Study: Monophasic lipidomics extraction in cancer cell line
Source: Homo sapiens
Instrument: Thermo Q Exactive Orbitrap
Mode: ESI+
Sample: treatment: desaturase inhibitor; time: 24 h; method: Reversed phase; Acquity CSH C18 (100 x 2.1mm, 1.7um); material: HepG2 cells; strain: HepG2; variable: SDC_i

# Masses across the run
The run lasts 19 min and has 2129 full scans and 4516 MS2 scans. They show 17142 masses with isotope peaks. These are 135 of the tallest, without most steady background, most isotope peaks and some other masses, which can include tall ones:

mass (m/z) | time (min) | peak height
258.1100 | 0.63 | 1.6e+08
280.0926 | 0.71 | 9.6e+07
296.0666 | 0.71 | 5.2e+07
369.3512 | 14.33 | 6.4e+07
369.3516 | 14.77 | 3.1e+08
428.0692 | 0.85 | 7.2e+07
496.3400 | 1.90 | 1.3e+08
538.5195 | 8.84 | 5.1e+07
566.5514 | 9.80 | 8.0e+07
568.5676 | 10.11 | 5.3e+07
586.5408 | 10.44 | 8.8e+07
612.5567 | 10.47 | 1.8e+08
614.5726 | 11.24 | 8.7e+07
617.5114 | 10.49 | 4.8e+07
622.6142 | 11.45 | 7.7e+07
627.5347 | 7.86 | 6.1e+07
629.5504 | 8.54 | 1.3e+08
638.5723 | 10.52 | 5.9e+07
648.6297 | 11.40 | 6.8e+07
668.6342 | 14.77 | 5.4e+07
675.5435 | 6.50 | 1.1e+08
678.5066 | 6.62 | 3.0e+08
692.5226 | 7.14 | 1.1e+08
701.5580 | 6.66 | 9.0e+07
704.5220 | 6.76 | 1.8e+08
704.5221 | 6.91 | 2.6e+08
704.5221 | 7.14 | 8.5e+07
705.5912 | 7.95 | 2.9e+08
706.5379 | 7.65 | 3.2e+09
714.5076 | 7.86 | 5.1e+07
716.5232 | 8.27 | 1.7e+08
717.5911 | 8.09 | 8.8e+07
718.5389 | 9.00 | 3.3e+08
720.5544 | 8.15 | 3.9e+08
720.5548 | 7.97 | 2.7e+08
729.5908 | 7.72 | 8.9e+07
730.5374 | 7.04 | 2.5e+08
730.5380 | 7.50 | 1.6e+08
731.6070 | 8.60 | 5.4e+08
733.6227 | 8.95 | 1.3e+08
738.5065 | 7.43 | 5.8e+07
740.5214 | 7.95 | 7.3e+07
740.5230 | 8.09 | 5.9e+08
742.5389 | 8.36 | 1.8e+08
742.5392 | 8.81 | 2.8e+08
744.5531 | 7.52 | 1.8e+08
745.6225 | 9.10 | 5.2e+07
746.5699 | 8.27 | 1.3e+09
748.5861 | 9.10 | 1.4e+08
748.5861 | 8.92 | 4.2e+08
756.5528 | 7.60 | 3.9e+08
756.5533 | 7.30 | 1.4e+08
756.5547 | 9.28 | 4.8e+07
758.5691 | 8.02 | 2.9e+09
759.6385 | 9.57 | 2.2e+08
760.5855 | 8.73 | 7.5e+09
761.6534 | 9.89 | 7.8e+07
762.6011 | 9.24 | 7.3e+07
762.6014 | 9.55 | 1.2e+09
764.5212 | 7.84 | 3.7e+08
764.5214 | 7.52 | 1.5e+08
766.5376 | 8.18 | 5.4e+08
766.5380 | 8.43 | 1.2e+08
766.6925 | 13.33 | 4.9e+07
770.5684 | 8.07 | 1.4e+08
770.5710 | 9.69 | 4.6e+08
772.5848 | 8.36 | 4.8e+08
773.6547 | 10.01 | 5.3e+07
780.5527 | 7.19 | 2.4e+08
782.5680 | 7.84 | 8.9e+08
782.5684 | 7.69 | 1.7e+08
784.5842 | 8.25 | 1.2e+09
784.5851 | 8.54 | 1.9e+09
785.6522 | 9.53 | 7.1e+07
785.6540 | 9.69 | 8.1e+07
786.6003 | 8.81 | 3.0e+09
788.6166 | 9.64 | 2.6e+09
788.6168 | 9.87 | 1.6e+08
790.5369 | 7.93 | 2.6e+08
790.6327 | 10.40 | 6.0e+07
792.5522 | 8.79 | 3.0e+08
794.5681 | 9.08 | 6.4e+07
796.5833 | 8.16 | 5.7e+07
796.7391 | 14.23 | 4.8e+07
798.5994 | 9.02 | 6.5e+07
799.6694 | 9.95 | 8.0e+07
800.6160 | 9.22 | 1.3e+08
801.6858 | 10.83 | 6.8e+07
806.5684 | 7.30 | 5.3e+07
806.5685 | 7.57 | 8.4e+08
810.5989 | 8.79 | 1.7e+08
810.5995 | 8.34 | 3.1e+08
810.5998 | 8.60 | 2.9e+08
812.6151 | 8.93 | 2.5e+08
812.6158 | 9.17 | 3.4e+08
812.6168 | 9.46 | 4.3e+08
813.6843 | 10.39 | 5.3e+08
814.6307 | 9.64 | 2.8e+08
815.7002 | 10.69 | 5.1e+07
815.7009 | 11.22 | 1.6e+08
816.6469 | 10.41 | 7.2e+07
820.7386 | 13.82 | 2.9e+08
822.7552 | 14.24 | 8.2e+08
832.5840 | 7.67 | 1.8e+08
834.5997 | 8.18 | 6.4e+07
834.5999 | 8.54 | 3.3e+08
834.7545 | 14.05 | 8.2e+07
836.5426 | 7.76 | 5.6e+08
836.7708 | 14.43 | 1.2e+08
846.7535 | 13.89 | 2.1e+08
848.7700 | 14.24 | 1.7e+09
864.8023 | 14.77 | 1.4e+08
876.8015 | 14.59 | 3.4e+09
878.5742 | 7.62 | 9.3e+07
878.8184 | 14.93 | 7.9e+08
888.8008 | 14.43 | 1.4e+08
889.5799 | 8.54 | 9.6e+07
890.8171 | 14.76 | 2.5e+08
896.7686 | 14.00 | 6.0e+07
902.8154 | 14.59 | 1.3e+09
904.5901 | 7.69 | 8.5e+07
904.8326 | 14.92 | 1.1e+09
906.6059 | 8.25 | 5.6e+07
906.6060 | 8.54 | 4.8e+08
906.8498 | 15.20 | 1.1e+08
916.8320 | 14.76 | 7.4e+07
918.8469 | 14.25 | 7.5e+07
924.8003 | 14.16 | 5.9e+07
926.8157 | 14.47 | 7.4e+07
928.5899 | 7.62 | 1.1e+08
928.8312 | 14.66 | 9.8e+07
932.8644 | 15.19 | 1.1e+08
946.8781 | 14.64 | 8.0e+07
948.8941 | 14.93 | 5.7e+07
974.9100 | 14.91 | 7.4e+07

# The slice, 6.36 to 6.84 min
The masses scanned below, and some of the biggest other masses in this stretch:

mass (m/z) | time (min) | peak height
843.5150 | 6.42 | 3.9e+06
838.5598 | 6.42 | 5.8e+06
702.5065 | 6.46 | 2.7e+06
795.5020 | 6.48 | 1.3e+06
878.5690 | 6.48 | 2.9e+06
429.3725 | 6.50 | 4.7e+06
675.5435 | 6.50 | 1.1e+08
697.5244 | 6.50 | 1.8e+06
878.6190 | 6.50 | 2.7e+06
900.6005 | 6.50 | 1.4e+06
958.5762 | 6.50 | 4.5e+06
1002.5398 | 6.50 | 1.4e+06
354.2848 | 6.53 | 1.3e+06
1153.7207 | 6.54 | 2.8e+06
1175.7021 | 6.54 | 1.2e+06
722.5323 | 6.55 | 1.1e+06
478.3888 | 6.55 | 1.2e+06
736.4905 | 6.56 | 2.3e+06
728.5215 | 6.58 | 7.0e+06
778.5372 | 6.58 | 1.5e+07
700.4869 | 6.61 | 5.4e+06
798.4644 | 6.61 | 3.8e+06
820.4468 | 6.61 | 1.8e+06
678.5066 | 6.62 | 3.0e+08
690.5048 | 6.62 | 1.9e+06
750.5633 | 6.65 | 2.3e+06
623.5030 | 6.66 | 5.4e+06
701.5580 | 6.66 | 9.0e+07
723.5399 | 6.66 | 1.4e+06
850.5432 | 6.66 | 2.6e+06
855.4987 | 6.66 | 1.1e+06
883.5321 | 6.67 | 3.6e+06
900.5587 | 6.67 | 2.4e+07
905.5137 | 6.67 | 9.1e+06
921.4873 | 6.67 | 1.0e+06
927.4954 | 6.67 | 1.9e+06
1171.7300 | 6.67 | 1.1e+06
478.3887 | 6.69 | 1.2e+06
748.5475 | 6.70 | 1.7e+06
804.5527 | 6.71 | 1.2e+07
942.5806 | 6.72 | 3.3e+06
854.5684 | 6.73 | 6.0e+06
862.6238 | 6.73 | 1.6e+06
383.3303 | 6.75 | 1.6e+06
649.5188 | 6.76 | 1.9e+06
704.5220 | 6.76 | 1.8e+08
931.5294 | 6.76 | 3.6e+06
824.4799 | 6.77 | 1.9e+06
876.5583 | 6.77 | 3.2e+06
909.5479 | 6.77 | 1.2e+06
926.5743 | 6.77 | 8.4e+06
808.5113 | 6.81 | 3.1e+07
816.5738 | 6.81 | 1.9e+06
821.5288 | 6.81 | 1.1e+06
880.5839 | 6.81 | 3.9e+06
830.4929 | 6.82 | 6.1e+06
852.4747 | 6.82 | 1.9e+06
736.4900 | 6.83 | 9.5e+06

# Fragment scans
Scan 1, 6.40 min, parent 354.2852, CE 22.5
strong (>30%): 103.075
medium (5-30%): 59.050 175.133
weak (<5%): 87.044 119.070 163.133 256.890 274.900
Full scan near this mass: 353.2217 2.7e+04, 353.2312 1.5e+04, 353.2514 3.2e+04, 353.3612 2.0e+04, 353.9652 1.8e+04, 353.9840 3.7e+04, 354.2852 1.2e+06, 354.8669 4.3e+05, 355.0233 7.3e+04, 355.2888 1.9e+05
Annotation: C17H40NO6+; most likely C17H36O6 as [M+NH4]+. No structure assigned. Class: Organooxygen compounds.
Candidates for C17H36O6 [M+NH4]+, with the chance of each: CCCCOCCOCCOCOCCOCCOCCCC (0.28); other (0.72)
Peak formulas, by exact mass: m/z 59.050 C3H7O+; m/z 103.075 C5H11O2+; m/z 119.070 C5H11O3+; m/z 175.133 C9H19O3+

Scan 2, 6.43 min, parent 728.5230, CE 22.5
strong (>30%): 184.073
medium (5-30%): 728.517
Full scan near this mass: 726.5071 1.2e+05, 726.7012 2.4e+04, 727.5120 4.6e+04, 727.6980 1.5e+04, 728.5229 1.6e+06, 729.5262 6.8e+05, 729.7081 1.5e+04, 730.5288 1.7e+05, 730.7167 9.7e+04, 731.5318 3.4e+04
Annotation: [M+H]+ of PC 32:3, C40H74NO8P.
Peak formulas, by exact mass: m/z 184.073 C5H15NO4P+; m/z 728.517 C40H75NO8P+ (precursor)

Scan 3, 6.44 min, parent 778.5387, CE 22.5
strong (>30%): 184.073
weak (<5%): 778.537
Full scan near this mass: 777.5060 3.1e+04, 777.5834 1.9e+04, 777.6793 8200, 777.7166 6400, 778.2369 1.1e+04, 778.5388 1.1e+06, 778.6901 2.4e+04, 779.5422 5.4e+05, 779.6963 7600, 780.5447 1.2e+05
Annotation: [M+H]+ of PC 36:6, C44H76NO8P (rule-based lipid annotation). Only the total of carbons and double bonds is known.
Peak formulas, by exact mass: m/z 184.073 C5H15NO4P+; m/z 778.537 C44H77NO8P+ (precursor)

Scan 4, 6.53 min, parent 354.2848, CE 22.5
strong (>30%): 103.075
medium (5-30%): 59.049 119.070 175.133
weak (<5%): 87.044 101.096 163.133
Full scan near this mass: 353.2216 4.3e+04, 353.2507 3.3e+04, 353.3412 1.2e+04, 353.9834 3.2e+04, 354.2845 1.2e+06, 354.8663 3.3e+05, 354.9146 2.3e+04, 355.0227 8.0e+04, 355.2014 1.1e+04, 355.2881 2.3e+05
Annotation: C17H40NO6+; most likely C17H36O6 as [M+NH4]+. No structure assigned. Class: Organooxygen compounds.
Candidates for C17H36O6 [M+NH4]+, with the chance of each: CCCCOCCOCCOCOCCOCCOCCCC (0.28); other (0.72)
Peak formulas, by exact mass: m/z 59.049 C3H7O+; m/z 103.075 C5H11O2+; m/z 119.070 C5H11O3+; m/z 175.133 C9H19O3+

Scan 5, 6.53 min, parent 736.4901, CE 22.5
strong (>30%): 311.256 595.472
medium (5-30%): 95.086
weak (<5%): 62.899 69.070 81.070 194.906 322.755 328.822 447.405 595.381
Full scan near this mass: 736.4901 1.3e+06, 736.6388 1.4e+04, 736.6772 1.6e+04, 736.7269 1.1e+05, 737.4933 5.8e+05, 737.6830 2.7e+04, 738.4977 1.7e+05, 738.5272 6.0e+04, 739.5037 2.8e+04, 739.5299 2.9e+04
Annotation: phosphatidylethanolamine; PE 36:6; C41H70NO8P; [M+H]+.
Peak formulas, by exact mass: m/z 81.070 C6H9+; m/z 95.086 C7H11+; m/z 595.472 C39H63O4+

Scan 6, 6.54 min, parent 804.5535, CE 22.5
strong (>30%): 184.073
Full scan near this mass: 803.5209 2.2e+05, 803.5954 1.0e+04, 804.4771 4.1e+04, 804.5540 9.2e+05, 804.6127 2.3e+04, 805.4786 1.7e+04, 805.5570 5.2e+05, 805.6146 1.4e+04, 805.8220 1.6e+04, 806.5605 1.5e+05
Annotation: Lipid: PC 38:7 (C46H78NO8P, [M+H]+). Only the total of carbons and double bonds is known.
Peak formulas, by exact mass: m/z 184.073 C5H15NO4P+

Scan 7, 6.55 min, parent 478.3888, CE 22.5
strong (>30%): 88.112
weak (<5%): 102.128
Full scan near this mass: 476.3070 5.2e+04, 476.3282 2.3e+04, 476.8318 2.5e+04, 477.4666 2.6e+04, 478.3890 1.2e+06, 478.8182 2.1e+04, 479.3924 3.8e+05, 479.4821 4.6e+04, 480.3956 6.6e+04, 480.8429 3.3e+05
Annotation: The ion is C29H52NO4+.
Peak formulas, by exact mass: m/z 88.112 C5H14N+

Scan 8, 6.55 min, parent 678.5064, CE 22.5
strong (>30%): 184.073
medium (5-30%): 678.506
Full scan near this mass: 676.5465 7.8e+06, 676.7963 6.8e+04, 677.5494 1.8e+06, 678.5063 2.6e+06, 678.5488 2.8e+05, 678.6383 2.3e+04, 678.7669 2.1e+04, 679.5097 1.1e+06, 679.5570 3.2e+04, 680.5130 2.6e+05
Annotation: C36H73NO8P+; most likely C36H72NO8P as [M+H]+. No structure assigned.
Peak formulas, by exact mass: m/z 184.073 C5H15NO4P+; m/z 678.506 C36H73NO8P+ (precursor)

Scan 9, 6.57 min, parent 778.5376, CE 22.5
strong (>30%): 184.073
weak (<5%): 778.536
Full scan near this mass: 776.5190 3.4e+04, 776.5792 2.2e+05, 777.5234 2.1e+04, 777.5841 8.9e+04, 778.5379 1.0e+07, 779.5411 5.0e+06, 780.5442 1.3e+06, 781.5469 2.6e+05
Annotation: C44H77NO8P+; most likely C44H76NO8P as [M+H]+. No structure assigned.
Peak formulas, by exact mass: m/z 184.073 C5H15NO4P+; m/z 778.536 C44H77NO8P+ (precursor)

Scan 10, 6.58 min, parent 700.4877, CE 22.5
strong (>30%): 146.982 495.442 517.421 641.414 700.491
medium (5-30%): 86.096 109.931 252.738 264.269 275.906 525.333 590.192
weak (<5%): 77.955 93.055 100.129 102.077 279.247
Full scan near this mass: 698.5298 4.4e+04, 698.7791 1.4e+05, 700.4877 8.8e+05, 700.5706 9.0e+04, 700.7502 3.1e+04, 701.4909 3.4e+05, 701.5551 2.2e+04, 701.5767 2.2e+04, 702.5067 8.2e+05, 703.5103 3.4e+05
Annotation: Comes out with scan 8, and the two masses fit one molecule, C36H72NO8P, as [M+H]+ there and [M+Na]+ here. Level 3: C36H72NO8P | [M+Na]+ | PC 28:0 or isomer. (phosphatidylcholine).
Peak formulas, by exact mass: m/z 86.096 C5H12N+; m/z 146.982 C2H5NaO4P+; m/z 495.442 C31H59O4+; m/z 517.421 C31H58NaO4+; m/z 641.414 C33H63NaO8P+ (C3H9N lost); m/z 700.491 C36H72NNaO8P+ (precursor)

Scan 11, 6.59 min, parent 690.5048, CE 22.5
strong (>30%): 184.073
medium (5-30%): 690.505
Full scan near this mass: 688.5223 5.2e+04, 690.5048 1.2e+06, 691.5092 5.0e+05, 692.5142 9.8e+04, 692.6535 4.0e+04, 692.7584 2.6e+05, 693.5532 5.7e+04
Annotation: Fragments are those of a phosphatidylcholine. Mass fits PC 29:1, C37H72NO8P, as [M+H]+. Sum composition; the individual chains are not resolved.
Peak formulas, by exact mass: m/z 184.073 C5H15NO4P+; m/z 690.505 C37H73NO8P+ (precursor)

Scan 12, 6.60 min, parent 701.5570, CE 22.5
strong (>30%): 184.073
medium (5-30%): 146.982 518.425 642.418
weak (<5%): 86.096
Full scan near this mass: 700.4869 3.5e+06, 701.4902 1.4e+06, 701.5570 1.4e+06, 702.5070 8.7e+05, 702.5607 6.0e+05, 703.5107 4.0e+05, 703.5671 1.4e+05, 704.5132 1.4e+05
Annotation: [M+H]+ of SM 34:2;O2, C39H77N2O6P.
Peak formulas, by exact mass: m/z 184.073 C5H15NO4P+

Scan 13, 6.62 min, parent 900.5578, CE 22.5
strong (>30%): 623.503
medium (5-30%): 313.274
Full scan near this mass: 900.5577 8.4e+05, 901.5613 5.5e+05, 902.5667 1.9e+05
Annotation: PI 38:6, C47H79O13P, [M+NH4]+; phosphatidylinositol by its class-specific fragments.
Peak formulas, by exact mass: m/z 313.274 C19H37O3+

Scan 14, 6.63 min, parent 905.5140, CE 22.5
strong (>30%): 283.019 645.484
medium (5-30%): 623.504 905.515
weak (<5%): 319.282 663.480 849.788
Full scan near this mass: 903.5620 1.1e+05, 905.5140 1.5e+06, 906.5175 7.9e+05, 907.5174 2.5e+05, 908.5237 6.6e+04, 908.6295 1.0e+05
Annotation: Appears at about the same time as scan 13, and the two masses fit one molecule, C47H79O13P, as [M+NH4]+ there and [M+Na]+ here. [M+Na]+ of PI 38:6, C47H79O13P.
Peak formulas, by exact mass: m/z 283.019 C6H13NaO9P+; m/z 905.515 C47H79NaO13P+ (precursor)

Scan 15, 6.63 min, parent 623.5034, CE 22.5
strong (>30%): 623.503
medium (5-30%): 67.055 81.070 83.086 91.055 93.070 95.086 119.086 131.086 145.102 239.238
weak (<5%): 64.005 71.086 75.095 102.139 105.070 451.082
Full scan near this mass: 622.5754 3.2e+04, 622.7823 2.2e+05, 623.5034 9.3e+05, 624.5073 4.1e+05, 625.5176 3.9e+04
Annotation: Elutes with scan 13, whose fragments include this mass, so it may be a piece broken off in the ion source. From this scan alone: Ion formula probably C41H67O4+.
Peak formulas, by exact mass: m/z 67.055 C5H7+; m/z 71.086 C5H11+; m/z 81.070 C6H9+; m/z 83.086 C6H11+; m/z 91.055 C7H7+; m/z 93.070 C7H9+; m/z 95.086 C7H11+; m/z 105.070 C8H9+; m/z 119.086 C9H11+; m/z 131.086 C10H11+; m/z 145.102 C11H13+; m/z 239.238 C16H31O+; m/z 623.503 C41H67O4+ (precursor)

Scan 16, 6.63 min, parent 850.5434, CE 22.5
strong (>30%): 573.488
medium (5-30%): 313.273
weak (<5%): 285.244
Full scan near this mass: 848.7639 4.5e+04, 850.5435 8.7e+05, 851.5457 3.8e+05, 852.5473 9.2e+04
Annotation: phosphatidylinositol; PI 34:3; C43H77O13P; [M+NH4]+.
Peak formulas, by exact mass: m/z 313.273 C19H37O3+; m/z 573.488 C37H65O4+

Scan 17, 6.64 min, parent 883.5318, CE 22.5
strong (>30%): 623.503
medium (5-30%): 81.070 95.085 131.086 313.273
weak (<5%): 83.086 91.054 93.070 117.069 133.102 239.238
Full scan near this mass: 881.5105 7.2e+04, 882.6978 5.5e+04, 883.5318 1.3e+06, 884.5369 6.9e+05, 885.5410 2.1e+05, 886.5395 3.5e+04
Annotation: Comes out with scan 13, and the two masses fit one molecule, C47H79O13P, as [M+NH4]+ there and [M+H]+ here. A weak lead: PI 38:6, C47H79O13P, [M+H]+.
Peak formulas, by exact mass: m/z 81.070 C6H9+; m/z 83.086 C6H11+; m/z 93.070 C7H9+; m/z 95.085 C7H11+; m/z 131.086 C10H11+; m/z 313.273 C19H37O3+

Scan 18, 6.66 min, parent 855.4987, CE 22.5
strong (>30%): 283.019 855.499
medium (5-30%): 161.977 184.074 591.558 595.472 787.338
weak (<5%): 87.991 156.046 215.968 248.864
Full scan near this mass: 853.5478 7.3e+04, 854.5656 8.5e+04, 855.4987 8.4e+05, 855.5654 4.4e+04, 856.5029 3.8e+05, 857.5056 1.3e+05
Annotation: Comes out with scan 16, and together they fit one molecule, C43H77O13P, as [M+NH4]+ there and [M+Na]+ here. A weak lead: PI 34:3, C43H77O13P, [M+Na]+. Another ion of the same compound would help confirm this.
Peak formulas, by exact mass: m/z 283.019 C6H13NaO9P+; m/z 855.499 C43H77NaO13P+ (precursor)

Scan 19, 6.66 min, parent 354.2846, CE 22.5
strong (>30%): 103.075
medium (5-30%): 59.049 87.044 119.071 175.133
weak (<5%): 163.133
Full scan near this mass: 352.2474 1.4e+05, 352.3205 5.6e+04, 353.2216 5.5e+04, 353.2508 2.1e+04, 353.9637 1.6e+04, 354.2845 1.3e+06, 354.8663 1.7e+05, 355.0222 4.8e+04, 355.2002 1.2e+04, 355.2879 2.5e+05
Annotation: C17H40NO6+; most likely C17H36O6 as [M+NH4]+. No structure assigned. Class: Organooxygen compounds.
Candidates for C17H36O6 [M+NH4]+, with the chance of each: CCCCOCCOCCOCOCCOCCOCCCC (0.28); other (0.72)
Peak formulas, by exact mass: m/z 59.049 C3H7O+; m/z 87.044 C4H7O2+; m/z 103.075 C5H11O2+; m/z 119.071 C5H11O3+; m/z 175.133 C9H19O3+

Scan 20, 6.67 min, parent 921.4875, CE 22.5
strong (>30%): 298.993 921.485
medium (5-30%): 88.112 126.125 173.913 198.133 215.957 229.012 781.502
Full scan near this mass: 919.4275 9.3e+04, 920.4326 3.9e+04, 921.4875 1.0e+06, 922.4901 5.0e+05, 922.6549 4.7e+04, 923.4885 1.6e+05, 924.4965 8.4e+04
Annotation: Comes out with scan 13, and together they fit one molecule, C47H79O13P, as [M+NH4]+ there and [M+K]+ here. Probably PI 38:6, C47H79O13P, as [M+K]+. Another ion of the same compound would help confirm this.

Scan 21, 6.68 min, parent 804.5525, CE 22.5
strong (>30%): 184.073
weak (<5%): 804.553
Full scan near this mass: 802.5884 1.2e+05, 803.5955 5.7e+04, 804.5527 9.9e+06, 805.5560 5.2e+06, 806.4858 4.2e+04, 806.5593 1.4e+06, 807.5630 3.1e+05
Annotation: C46H79NO8P+; most likely C46H78NO8P as [M+H]+. No structure assigned. Class: Glycerophospholipids.
Peak formulas, by exact mass: m/z 184.073 C5H15NO4P+; m/z 804.553 C46H79NO8P+ (precursor)

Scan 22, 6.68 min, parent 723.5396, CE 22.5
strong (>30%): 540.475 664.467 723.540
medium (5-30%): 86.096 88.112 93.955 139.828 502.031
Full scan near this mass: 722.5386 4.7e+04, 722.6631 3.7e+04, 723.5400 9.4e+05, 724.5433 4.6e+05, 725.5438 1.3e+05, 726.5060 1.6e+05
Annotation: Appears at about the same time as scan 12, and the two masses fit one molecule, C39H77N2O6P, as [M+H]+ there and [M+Na]+ here. A weak lead: SM 34:2;O2, C39H77N2O6P, [M+Na]+.
Peak formulas, by exact mass: m/z 86.096 C5H12N+; m/z 88.112 C5H14N+; m/z 664.467 C36H68NNaO6P+ (C3H9N lost); m/z 723.540 C39H77N2NaO6P+ (precursor)

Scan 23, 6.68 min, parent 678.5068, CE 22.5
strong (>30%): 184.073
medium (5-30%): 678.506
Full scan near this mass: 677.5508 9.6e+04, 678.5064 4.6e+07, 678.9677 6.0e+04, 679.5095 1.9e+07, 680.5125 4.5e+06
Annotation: Comes out with scan 10, and the two masses fit one molecule, C36H72NO8P, as [M+Na]+ there and [M+H]+ here. That would make the ion C36H73NO8P+.
Peak formulas, by exact mass: m/z 184.073 C5H15NO4P+; m/z 678.506 C36H73NO8P+ (precursor)

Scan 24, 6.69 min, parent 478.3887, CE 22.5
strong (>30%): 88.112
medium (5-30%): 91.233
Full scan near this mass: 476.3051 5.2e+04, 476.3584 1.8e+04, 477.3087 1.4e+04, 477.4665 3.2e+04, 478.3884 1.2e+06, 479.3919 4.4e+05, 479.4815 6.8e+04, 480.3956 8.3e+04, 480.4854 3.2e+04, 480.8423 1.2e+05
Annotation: The ion is C29H52NO4+.
Peak formulas, by exact mass: m/z 88.112 C5H14N+

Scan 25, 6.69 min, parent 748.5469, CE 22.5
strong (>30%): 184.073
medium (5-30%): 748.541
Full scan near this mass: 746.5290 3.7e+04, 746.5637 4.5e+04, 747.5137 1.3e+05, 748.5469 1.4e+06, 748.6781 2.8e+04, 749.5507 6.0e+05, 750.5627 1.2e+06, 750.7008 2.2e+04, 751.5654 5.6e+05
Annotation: A weak lead: PS O-34:1, C40H78NO9P, [M+H]+. A better scan would help confirm this.
Peak formulas, by exact mass: m/z 184.073 C5H15NO4P+; m/z 748.541 C40H79NO9P+ (precursor)

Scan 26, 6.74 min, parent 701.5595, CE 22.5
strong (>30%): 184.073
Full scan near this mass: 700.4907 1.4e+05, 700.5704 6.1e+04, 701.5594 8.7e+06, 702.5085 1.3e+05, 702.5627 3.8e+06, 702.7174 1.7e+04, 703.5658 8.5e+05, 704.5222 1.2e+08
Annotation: [M+H]+ of SM 34:2;O2, C39H77N2O6P.
Peak formulas, by exact mass: m/z 184.073 C5H15NO4P+

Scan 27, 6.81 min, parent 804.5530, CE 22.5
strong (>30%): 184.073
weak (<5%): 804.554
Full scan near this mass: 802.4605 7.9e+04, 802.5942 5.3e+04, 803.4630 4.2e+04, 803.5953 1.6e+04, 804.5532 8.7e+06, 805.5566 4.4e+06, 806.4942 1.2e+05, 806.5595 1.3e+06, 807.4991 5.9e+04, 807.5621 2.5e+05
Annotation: C46H79NO8P+; most likely C46H78NO8P as [M+H]+. No structure assigned. Class: Glycerophospholipids.
Peak formulas, by exact mass: m/z 184.073 C5H15NO4P+; m/z 804.554 C46H79NO8P+ (precursor)

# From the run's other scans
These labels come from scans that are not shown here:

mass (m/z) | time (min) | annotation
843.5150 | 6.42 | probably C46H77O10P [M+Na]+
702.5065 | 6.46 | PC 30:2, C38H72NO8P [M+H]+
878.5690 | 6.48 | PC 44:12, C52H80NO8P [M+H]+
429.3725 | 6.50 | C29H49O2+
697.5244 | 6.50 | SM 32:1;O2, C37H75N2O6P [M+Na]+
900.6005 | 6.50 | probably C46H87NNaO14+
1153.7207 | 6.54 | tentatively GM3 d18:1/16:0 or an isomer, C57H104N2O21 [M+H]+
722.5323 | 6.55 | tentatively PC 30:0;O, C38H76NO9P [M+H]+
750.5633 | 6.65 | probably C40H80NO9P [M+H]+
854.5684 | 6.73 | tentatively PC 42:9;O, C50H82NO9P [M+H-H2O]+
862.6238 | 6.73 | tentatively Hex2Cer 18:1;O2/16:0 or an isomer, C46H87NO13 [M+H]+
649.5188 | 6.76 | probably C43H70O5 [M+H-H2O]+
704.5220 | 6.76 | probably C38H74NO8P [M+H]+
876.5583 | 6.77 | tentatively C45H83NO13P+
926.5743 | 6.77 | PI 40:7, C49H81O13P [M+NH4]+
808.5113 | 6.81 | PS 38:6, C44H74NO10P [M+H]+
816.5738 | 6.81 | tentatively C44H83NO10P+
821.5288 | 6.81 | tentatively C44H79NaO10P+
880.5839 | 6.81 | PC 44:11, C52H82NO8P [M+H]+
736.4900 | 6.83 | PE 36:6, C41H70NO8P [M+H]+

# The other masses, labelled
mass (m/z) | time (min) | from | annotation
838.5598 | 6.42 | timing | probably [M+NH4]+ of the molecule that gives 843.5150 (C46H77O10P)
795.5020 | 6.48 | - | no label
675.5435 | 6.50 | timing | probably [M+H]+ of the molecule that gives 697.5244 (SM 32:1;O2)
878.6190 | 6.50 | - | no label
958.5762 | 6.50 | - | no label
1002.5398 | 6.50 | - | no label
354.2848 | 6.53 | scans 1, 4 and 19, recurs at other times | probably C17H36O6 [M+NH4]+ (perhaps background, or a peak's tail)
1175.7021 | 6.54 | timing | probably [M+Na]+ of the molecule that gives 1153.7207 (tentatively GM3 d18:1/16:0 or an isomer)
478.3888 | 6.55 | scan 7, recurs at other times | C29H52NO4+ (perhaps background, or a peak's tail)
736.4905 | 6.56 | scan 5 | PE 36:6, C41H70NO8P [M+H]+
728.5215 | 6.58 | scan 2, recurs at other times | PC 32:3, C40H74NO8P [M+H]+ (perhaps background, or a peak's tail)
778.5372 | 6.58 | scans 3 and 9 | PC 36:6, C44H76NO8P [M+H]+
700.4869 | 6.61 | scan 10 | tentatively PC 28:0 or an isomer, C36H72NO8P [M+Na]+
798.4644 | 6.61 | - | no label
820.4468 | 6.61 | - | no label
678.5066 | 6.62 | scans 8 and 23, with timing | probably [M+H]+ of the molecule that gives 700.4869 (tentatively PC 28:0 or an isomer)
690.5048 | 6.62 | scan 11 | PC 29:1, C37H72NO8P [M+H]+
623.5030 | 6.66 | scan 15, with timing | C41H67O4+, probably an in-source fragment of the molecule that gives 900.5587 (PI 38:6)
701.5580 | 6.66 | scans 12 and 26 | SM 34:2;O2, C39H77N2O6P [M+H]+
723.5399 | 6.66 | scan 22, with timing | probably [M+Na]+ of the molecule that gives 701.5580 (SM 34:2;O2)
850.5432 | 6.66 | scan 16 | PI 34:3, C43H77O13P [M+NH4]+
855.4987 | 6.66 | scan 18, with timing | probably [M+Na]+ of the molecule that gives 850.5432 (PI 34:3)
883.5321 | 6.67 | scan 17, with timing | probably [M+H]+ of the molecule that gives 900.5587 (PI 38:6)
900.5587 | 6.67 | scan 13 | PI 38:6, C47H79O13P [M+NH4]+
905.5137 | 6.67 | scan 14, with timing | probably [M+Na]+ of the molecule that gives 900.5587 (PI 38:6)
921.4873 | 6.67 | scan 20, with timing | probably [M+K]+ of the molecule that gives 900.5587 (PI 38:6)
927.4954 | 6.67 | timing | probably [M+2Na-H]+ of the molecule that gives 900.5587 (PI 38:6)
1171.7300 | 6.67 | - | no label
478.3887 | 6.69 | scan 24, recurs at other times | C29H52NO4+ (perhaps background, or a peak's tail)
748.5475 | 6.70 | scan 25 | tentatively PS O-34:1, C40H78NO9P [M+H]+
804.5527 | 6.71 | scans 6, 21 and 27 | PC 38:7, C46H78NO8P [M+H]+
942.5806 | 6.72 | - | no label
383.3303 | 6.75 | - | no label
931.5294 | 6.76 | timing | probably [M+Na]+ of the molecule that gives 926.5743 (PI 40:7)
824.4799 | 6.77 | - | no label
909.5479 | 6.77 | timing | probably [M+H]+ of the molecule that gives 926.5743 (PI 40:7)
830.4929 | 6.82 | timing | probably [M+Na]+ of the molecule that gives 808.5113 (PS 38:6)
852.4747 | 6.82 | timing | probably [M+2Na-H]+ of the molecule that gives 808.5113 (PS 38:6)

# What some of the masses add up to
- At 6.42 min, 2 masses probably come from one molecule, C46H77O10P: 843.5150 [M+Na]+ and 838.5598 [M+NH4]+.
- At 6.50 min, 2 masses probably come from one molecule, SM 32:1;O2 (C37H75N2O6P): 697.5244 [M+Na]+ and 675.5435 [M+H]+.
- At 6.54 min, 2 masses probably come from one molecule, tentatively GM3 d18:1/16:0 or an isomer (C57H104N2O21): 1153.7207 [M+H]+ and 1175.7021 [M+Na]+.
- At 6.61 min, 2 masses probably come from one molecule, tentatively PC 28:0 or an isomer (C36H72NO8P): 700.4869 [M+Na]+ and 678.5066 [M+H]+.
- At 6.66 min, 2 masses probably come from one molecule, SM 34:2;O2 (C39H77N2O6P): 701.5580 [M+H]+ and 723.5399 [M+Na]+.
- At 6.66 min, 2 masses probably come from one molecule, PI 34:3 (C43H77O13P): 850.5432 [M+NH4]+ and 855.4987 [M+Na]+.
- At 6.67 min, 6 masses probably come from one molecule, PI 38:6 (C47H79O13P): 900.5587 [M+NH4]+, 883.5321 [M+H]+, 905.5137 [M+Na]+, 921.4873 [M+K]+, 927.4954 [M+2Na-H]+ and 623.5030 fragment.
- At 6.77 min, 3 masses probably come from one molecule, PI 40:7 (C49H81O13P): 926.5743 [M+NH4]+, 909.5479 [M+H]+ and 931.5294 [M+Na]+.
- At 6.81 min, 3 masses probably come from one molecule, PS 38:6 (C44H74NO10P): 808.5113 [M+H]+, 830.4929 [M+Na]+ and 852.4747 [M+2Na-H]+.